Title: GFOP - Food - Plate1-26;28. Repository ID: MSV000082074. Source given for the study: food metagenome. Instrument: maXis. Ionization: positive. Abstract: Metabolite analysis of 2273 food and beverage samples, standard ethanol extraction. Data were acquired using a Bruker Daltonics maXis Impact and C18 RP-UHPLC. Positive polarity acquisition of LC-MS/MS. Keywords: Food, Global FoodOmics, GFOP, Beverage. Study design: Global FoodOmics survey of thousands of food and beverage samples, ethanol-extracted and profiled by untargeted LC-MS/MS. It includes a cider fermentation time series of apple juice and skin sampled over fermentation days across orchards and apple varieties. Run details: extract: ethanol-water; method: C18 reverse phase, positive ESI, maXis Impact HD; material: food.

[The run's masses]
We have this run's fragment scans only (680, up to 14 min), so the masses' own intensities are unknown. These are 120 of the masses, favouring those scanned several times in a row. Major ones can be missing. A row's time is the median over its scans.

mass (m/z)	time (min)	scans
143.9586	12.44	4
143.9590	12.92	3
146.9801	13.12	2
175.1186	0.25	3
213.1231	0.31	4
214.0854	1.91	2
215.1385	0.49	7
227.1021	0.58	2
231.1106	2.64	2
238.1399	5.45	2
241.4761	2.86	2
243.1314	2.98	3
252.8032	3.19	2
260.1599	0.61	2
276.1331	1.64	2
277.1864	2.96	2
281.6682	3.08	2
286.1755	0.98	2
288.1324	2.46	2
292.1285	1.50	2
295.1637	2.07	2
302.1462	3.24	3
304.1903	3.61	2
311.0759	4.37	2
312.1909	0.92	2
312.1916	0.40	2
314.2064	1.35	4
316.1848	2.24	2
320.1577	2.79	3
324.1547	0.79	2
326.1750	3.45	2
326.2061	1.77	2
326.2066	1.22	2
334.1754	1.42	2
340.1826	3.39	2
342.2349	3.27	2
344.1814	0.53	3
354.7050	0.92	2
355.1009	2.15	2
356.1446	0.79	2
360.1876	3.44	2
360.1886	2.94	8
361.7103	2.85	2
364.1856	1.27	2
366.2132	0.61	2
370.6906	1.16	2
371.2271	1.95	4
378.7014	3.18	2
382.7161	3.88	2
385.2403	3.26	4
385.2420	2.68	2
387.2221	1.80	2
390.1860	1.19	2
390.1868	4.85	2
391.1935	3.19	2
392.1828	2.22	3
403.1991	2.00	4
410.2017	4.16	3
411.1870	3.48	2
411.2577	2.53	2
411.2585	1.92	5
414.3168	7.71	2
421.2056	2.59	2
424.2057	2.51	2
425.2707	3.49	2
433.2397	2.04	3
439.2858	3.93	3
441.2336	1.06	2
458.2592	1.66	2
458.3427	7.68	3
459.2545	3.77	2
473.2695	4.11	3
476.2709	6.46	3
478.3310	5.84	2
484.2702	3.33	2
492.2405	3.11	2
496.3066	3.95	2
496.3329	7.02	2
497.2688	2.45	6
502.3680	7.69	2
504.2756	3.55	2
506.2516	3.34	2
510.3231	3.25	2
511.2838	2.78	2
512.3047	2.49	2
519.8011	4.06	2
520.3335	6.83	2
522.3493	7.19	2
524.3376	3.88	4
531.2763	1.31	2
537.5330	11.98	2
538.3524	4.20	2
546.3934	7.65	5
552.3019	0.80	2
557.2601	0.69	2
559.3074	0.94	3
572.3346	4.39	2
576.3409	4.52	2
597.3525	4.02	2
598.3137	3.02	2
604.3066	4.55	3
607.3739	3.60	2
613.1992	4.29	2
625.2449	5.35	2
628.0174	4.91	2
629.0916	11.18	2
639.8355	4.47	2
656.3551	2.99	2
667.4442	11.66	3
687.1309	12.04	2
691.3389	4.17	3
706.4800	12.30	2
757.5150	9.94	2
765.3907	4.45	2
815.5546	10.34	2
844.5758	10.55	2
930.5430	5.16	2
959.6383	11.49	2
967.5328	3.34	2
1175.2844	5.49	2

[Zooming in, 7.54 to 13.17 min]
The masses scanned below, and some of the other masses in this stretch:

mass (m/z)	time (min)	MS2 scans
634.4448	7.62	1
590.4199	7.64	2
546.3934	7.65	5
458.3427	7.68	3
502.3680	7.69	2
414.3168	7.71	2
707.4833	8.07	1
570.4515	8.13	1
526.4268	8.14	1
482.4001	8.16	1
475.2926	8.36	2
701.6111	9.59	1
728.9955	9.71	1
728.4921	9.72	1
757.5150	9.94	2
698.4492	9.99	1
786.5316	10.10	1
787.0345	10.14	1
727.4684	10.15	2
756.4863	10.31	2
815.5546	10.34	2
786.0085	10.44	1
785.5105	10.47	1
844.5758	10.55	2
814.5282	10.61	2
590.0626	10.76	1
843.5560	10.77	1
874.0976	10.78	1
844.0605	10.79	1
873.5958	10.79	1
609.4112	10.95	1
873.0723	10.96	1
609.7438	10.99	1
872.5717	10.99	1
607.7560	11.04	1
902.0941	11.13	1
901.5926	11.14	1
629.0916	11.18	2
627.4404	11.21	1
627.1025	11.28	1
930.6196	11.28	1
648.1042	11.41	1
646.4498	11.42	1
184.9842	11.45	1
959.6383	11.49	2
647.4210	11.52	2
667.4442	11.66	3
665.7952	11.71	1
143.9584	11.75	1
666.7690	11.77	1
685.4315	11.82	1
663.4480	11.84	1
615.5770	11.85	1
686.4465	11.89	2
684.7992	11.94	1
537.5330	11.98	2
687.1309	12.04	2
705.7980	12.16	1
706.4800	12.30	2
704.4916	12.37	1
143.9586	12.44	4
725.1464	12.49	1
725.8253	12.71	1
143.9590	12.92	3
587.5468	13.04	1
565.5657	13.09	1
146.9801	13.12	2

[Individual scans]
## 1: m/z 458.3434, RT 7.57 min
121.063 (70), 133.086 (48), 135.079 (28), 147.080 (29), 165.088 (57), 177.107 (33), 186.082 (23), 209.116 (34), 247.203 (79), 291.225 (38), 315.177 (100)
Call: Likely formula C25H44O6 ([M+NH4]+, ion C25H48NO6+). Estimated probability 0.98. Class: Benzene and substituted derivatives.
Chance of each structure for C25H44O6 [M+NH4]+: 43% CCCCCCC(C)(C)c1ccc(OCCOCCOCCOCCOCCO)cc1; 11% CCCCCCCCCc1ccc(OCCOCCOCCOCCOCCO)cc1; 4% CCCCCC(C)(CC)c1ccc(OCCOCCOCCOCCOCCO)cc1; 4% CCC(C)CCC(CC)c1ccc(OCCOCCOCCOCCOCCO)cc1; 38% something else
Peaks: 121.063 C8H9O+; 135.079 C9H11O+; 147.080 C10H11O+; 209.116 C12H17O3+; 247.203 C17H27O+

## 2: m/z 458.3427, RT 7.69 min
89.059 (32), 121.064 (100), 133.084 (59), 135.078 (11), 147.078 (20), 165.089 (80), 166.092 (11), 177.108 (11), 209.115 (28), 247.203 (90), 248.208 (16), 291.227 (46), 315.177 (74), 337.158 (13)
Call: Best ion formula, uncertain: C25H48NO6+. A better scan would help confirm this. Some main peaks are unassigned, so the spectrum may be mixed.

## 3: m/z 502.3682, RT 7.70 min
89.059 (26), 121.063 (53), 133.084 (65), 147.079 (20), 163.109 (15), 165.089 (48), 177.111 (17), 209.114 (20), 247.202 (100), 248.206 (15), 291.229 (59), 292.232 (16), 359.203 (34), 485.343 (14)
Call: Best ion formula, uncertain: C27H52NO7+. Another ion of the same compound would help confirm this. Some main peaks are unassigned, so the spectrum may be mixed.

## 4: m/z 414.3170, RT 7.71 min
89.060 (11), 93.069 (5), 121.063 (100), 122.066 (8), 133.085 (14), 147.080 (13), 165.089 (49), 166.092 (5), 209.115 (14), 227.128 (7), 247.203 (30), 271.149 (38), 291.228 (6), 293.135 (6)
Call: Likely formula C23H40O5 ([M+NH4]+, ion C23H44NO5+). A better scan would help confirm this. Estimated probability 0.72.
Chance of each structure for C23H40O5 [M+NH4]+: 28% CCCCCCC(C)(C)c1ccc(OCCOCCOCCOCCO)cc1; 72% something else
Peaks: 93.069 C7H9+; 121.063 C8H9O+; 147.080 C10H11O+; 165.089 C10H13O2+; 227.128 C12H19O4+ loss of C11H25NO

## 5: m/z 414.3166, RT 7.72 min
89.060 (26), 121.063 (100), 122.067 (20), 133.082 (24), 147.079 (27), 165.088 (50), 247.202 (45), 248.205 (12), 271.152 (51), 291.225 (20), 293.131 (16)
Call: Best ion formula, uncertain: C23H44NO5+. A better scan would help confirm this. Some main peaks are unassigned, so the spectrum may be mixed.

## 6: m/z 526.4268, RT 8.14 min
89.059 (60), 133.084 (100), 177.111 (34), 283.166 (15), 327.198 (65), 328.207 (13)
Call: Likely formula C27H56O8 ([M+NH4]+, ion C27H60NO8+). Estimated probability 0.97. Class: Organooxygen compounds.
Chance of each structure for C27H56O8 [M+NH4]+: 19% CCCCCCCCCCCCCOCCOCCOCCOCCOCCOCCOCCO; 10% CCCCCCCCCCCC(C)OCCOCCOCCOCCOCCOCCOCCO (in silico); 71% something else
Peaks: 327.198 C14H31O8+ loss of C13H29N

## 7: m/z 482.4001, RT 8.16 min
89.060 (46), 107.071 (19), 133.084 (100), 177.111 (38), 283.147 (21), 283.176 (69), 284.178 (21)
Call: Likely formula C25H52O7 ([M+NH4]+, ion C25H56NO7+). Estimated probability 0.86.
Chance of each structure for C25H52O7 [M+NH4]+: 24% CCCCCCCCCCCCCOCCOCCOCCOCCOCCOCCO; 8% CCCCCCCCCCCC(C)OCCOCCOCCOCCOCCOCCO (in silico); 68% something else
Peaks: 283.176 C12H27O7+ loss of C13H29N

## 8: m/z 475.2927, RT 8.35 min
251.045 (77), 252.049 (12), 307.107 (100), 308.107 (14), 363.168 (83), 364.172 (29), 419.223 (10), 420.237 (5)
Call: Likely formula C28H43O4P ([M+H]+, ion C28H44O4P+). Estimated probability 0.90.
Peaks: 251.045 C12H12O4P+; 307.107 C16H20O4P+ loss of C12H24

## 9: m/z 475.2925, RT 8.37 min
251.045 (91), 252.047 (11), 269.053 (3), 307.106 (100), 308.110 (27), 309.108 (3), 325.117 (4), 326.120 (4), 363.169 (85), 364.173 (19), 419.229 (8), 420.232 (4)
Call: [M+H]+ of C28H43O4P; best candidate, uncertain: bis(2,4-ditert-butylphenyl) hydrogen phosphate, CC(C)(C)c1ccc(OP(=O)(O)Oc2ccc(C(C)(C)C)cc2C(C)(C)C)c(C(C)(C)C)c1. Estimated probability 0.57.
Chance of each structure for C28H43O4P [M+H]+: 57% bis(2,4-ditert-butylphenyl) hydrogen phosphate, CC(C)(C)c1ccc(OP(=O)(O)Oc2ccc(C(C)(C)C)cc2C(C)(C)C)c(C(C)(C)C)c1; 43% something else
Peaks: 251.045 C12H12O4P+; 307.106 C16H20O4P+ loss of C12H24; 363.169 C20H28O4P+ loss of C8H16

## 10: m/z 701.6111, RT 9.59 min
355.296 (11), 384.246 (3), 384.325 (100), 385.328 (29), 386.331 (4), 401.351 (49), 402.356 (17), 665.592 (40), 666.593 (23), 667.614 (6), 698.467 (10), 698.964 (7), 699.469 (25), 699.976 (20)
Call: Best ion formula, uncertain: C44H81N2O4+. Estimated probability 0.67.
Chance of each structure for C44H80N2O4 [M+H]+: 28% CCCCCCC(O)CCCCCCCCCCC(=O)NCc1cccc(CNC(=O)CCCCCCCCCCC(O)CCCCCC)c1; 17% CCCCCCC(O)CCCCCCCCCCC(=O)NCc1ccc(CNC(=O)CCCCCCCCCCC(O)CCCCCC)cc1; 3% CCCCCCCC(O)CCCCCCCCCC(=O)NCc1cccc(CNC(=O)CCCCCCCCCC(O)CCCCCCC)c1; 52% something else
Peaks: 384.325 C26H42NO+; 401.351 C26H45N2O+; 665.592 C44H77N2O2+ loss of 2 H2O

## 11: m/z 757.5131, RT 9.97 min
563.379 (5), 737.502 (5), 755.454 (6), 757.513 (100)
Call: Best ion formula, uncertain: C43H75NaO7P+. Another ion of the same compound would help confirm this.

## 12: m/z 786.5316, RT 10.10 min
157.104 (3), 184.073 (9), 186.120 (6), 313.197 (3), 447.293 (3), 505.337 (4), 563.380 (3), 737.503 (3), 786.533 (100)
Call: Best ion formula, uncertain: C44H78NNaO7P+. Another ion of the same compound would help confirm this.

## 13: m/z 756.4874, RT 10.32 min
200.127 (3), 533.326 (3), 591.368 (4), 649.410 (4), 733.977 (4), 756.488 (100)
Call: Best ion formula, uncertain: C40H70NO12+. Estimated probability 0.56.
Chance of each structure for C40H69NO12 [M+H]+: 32% Mitemcinal, CCC1OC(=O)C(C)C(OC2CC(C)(OC)C(O)C(C)O2)C(C)C(OC2OC(C)CC(N(C)C(C)C)C2O)C2(C)CC(C)=C(O2)C(C)C(=O)C1(C)OC; 68% something else
Peaks: 200.127 C10H18NO3+; 533.326 C27H49O10+; 591.368 C30H55O11+ loss of C10H15NO; 649.410 C33H61O12+ loss of C7H9N; 756.488 C40H70NO12+ precursor

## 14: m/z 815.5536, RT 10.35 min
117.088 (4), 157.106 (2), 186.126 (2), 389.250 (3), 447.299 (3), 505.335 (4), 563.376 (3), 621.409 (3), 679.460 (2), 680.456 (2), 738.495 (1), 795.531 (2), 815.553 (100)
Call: Best ion formula, uncertain: C41H81N2NaO10P+. Another ion of the same compound would help confirm this.

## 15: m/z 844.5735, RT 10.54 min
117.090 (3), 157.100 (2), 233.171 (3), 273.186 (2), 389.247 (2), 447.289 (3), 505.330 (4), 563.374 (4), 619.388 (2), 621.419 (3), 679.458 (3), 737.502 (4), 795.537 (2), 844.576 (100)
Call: Best ion formula, uncertain: C47H84NNaO8P+.
Peaks: 117.090 C6H13O2+; 157.100 C12H13+; 273.186 C18H25O2+; 679.458 C38H66NO7P+•; 737.502 C40H75NaO8P+ loss of C7H9N; 844.576 C47H84NNaO8P+ precursor

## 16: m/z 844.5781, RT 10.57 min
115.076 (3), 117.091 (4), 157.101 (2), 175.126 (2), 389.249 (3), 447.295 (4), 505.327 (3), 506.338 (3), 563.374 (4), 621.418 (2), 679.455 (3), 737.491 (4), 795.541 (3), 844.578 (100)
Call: Best ion formula, uncertain: C49H83NO8P+. A better scan would help confirm this. Estimated probability 0.62.
Peaks: 115.076 C6H11O2+; 117.091 C6H13O2+; 157.101 C12H13+; 506.338 C29H49NO4P+; 563.374 C36H51O5+; 844.578 C49H83NO8P+ precursor

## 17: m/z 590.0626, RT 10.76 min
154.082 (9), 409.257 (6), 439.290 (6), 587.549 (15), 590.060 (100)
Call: Reads as inorganic or metal-containing ion. A better scan would help confirm this. Estimated probability 0.78.

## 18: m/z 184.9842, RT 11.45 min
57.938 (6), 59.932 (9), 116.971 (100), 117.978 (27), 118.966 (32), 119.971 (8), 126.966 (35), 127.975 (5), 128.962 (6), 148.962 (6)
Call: Reads as inorganic or metal-containing ion. Estimated probability 0.80.

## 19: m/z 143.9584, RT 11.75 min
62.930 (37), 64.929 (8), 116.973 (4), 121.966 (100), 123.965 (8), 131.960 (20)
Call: Reads as inorganic or metal-containing ion. Estimated probability 0.80.

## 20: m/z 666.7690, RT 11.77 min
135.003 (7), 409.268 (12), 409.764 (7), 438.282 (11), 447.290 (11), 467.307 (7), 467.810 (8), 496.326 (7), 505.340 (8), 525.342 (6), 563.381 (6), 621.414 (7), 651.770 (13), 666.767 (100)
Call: Reads as inorganic or metal-containing ion. A better scan would help confirm this. Estimated probability 0.65.

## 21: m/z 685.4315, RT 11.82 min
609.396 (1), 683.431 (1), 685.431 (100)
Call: Composition C42H63NaO4P+; not identified further. Another ion of the same compound would help confirm this.

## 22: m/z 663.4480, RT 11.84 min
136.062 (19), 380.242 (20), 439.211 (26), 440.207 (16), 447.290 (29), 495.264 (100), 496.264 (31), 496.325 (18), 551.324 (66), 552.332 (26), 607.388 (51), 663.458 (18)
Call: [M+H]+ of C42H63O4P. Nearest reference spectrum Tris(2,4-di-tert-butylphenyl)phosphate, CC(C)(C)c1cc(C(C)(C)C)ccc1OP(=O)(Oc1ccc(C(C)(C)C)cc1C(C)(C)C)Oc1ccc(C(C)(C)C)cc1C(C)(C)C; the fit is partial, so an isomer is as likely.
Peaks: 440.207 C26H33O4P+•; 495.264 C30H40O4P+ loss of C12H24; 551.324 C34H48O4P+ loss of C8H16; 552.332 C34H49O4P+•; 607.388 C38H56O4P+ loss of C4H8; 663.458 C42H64O4P+ precursor

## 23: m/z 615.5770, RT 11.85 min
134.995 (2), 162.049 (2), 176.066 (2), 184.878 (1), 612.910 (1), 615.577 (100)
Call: Composition C38H76N2NaO2+; not identified further. Another ion of the same compound would help confirm this.

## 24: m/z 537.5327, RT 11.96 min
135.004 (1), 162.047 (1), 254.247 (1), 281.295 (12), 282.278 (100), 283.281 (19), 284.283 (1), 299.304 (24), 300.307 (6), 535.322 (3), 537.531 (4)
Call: [M+H]+ of C34H68N2O2; a weak lead is N-[2-(hexadecanoylamino)ethyl]hexadecanamide, CCCCCCCCCCCCCCCC(=O)NCCNC(=O)CCCCCCCCCCCCCCC or something close to it. Estimated probability 0.68.
Peaks: 281.295 C18H37N2+; 282.278 C18H36NO+; 299.304 C18H39N2O+; 537.531 C34H69N2O2+ precursor

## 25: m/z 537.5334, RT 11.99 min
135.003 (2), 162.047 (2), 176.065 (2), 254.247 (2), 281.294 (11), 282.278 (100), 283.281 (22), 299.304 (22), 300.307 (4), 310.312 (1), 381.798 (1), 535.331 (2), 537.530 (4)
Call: [M+H]+ of C34H68N2O2; a weak lead is N-[2-(hexadecanoylamino)ethyl]hexadecanamide, CCCCCCCCCCCCCCCC(=O)NCCNC(=O)CCCCCCCCCCCCCCC or something close to it. Estimated probability 0.68. Class: Fatty Acyls.
Peaks: 281.294 C18H37N2+; 282.278 C18H36NO+; 299.304 C18H39N2O+; 537.530 C34H69N2O2+ precursor

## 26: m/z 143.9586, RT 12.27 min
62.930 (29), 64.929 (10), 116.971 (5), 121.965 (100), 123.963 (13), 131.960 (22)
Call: Reads as inorganic or metal-containing ion. Estimated probability 0.80.

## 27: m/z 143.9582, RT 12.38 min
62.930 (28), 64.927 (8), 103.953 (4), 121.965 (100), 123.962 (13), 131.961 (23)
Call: Reads as inorganic or metal-containing ion. Estimated probability 0.80.

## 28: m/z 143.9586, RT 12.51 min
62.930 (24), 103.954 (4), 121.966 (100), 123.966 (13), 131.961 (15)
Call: Reads as inorganic or metal-containing ion. Estimated probability 0.80.

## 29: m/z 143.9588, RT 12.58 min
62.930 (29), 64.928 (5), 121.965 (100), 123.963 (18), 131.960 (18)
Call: Reads as inorganic or metal-containing ion. Estimated probability 0.80.

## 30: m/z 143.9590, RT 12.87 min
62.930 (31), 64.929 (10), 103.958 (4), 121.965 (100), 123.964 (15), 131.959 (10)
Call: Reads as inorganic or metal-containing ion. Estimated probability 0.80.

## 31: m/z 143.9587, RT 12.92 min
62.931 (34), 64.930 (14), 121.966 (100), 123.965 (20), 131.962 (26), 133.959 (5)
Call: Reads as inorganic or metal-containing ion. Estimated probability 0.80.

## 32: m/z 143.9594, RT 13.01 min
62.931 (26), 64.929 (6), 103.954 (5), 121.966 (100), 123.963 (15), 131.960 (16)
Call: Reads as inorganic or metal-containing ion. Estimated probability 0.80.

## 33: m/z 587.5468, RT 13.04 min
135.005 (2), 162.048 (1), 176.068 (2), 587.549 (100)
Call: Composition C36H72N2NaO2+; not identified further. Another ion of the same compound would help confirm this.

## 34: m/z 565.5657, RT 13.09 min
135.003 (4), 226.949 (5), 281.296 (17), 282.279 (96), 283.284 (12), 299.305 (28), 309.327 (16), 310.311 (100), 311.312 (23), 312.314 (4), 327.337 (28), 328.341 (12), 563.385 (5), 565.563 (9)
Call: [M+H]+ of C36H72N2O2; a weak lead is N-[2-(hexadecanoylamino)ethyl]octadecanamide, CCCCCCCCCCCCCCCCCC(=O)NCCNC(=O)CCCCCCCCCCCCCCC or something close to it. Estimated probability 0.64.
Peaks: 282.279 C18H36NO+; 299.305 C18H39N2O+; 309.327 C20H41N2+; 310.311 C20H40NO+; 327.337 C20H43N2O+; 565.563 C36H73N2O2+ precursor

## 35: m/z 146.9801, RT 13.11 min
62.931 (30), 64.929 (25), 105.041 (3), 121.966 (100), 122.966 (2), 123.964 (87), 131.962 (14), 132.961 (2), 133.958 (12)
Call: Reads as inorganic or metal-containing ion. Estimated probability 0.80.

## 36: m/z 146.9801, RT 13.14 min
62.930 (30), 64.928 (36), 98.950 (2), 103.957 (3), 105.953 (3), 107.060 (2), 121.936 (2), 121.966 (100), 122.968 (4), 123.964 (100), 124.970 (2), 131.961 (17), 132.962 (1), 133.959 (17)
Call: Reads as inorganic or metal-containing ion. Estimated probability 0.80.

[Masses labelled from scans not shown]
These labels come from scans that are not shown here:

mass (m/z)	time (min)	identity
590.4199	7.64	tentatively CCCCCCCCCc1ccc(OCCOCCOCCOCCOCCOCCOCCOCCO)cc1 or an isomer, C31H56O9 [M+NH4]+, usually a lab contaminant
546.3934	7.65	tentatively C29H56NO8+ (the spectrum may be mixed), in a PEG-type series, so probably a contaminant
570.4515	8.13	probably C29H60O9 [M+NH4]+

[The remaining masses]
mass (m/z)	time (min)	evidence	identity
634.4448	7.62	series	probably a PEG-type polymer or detergent, one of a series 44.026 Da apart in neutral mass
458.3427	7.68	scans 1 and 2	probably C25H44O6 [M+NH4]+, in a PEG-type series, so probably a contaminant
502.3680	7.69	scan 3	tentatively C27H52NO7+ (the spectrum may be mixed), in a PEG-type series, so probably a contaminant
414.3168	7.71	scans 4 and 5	probably C23H40O5 [M+NH4]+, in a PEG-type series, so probably a contaminant
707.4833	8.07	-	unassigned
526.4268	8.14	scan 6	probably C27H56O8 [M+NH4]+
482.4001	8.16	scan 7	probably C25H52O7 [M+NH4]+
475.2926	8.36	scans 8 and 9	tentatively bis(2,4-ditert-butylphenyl) hydrogen phosphate, C28H43O4P [M+H]+, usually a lab contaminant
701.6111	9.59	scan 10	tentatively C44H81N2O4+
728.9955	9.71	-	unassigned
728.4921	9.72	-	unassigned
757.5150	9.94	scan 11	tentatively C43H75NaO7P+
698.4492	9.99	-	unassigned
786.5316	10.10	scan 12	tentatively C44H78NNaO7P+
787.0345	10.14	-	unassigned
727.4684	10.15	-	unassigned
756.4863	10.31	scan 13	tentatively C40H70NO12+
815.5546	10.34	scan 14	tentatively C41H81N2NaO10P+
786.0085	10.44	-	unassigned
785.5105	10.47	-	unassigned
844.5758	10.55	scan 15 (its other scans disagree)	tentatively C47H84NNaO8P+
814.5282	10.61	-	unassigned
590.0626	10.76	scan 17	probably an inorganic or metal-containing ion
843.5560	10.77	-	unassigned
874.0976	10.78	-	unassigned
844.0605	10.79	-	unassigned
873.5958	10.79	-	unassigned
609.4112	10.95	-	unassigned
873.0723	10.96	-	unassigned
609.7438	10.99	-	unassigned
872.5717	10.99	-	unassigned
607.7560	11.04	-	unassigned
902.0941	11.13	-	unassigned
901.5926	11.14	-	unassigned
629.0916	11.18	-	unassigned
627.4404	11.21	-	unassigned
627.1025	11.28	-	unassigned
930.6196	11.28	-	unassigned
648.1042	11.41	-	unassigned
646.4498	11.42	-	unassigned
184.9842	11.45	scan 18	probably an inorganic or metal-containing ion
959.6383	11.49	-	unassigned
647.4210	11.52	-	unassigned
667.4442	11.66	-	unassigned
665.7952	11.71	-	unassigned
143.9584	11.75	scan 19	probably an inorganic or metal-containing ion
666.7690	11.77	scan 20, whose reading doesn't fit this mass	unassigned
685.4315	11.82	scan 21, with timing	probably [M+Na]+ of the molecule that gives 663.4480 (tentatively Tris(2,4-di-tert-butylphenyl)phosphate or an isomer), usually a lab contaminant
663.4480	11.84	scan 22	tentatively Tris(2,4-di-tert-butylphenyl)phosphate or an isomer, C42H63O4P [M+H]+, usually a lab contaminant
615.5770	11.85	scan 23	probably C38H76N2NaO2+
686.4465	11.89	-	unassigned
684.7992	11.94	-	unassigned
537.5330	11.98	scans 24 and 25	tentatively N-[2-(hexadecanoylamino)ethyl]hexadecanamide or an isomer, C34H68N2O2 [M+H]+, usually a lab contaminant
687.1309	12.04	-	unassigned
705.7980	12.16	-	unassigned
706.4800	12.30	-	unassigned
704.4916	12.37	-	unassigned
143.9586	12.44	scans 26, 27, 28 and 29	probably an inorganic or metal-containing ion
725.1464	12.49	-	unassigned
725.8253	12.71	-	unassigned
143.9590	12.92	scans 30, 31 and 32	probably an inorganic or metal-containing ion
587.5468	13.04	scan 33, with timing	probably [M+Na]+ of the molecule that gives 565.5657 (tentatively N-[2-(hexadecanoylamino)ethyl]octadecanamide or an isomer), usually a lab contaminant
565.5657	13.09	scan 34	tentatively N-[2-(hexadecanoylamino)ethyl]octadecanamide or an isomer, C36H72N2O2 [M+H]+, usually a lab contaminant
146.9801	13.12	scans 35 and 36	probably an inorganic or metal-containing ion

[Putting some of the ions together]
- At 11.84 min, 2 masses probably come from one molecule, tentatively Tris(2,4-di-tert-butylphenyl)phosphate or an isomer (C42H63O4P), usually a lab contaminant: 663.4480 [M+H]+ and 685.4315 [M+Na]+.
- At 13.09 min, 2 masses probably come from one molecule, tentatively N-[2-(hexadecanoylamino)ethyl]octadecanamide or an isomer (C36H72N2O2), usually a lab contaminant: 565.5657 [M+H]+ and 587.5468 [M+Na]+.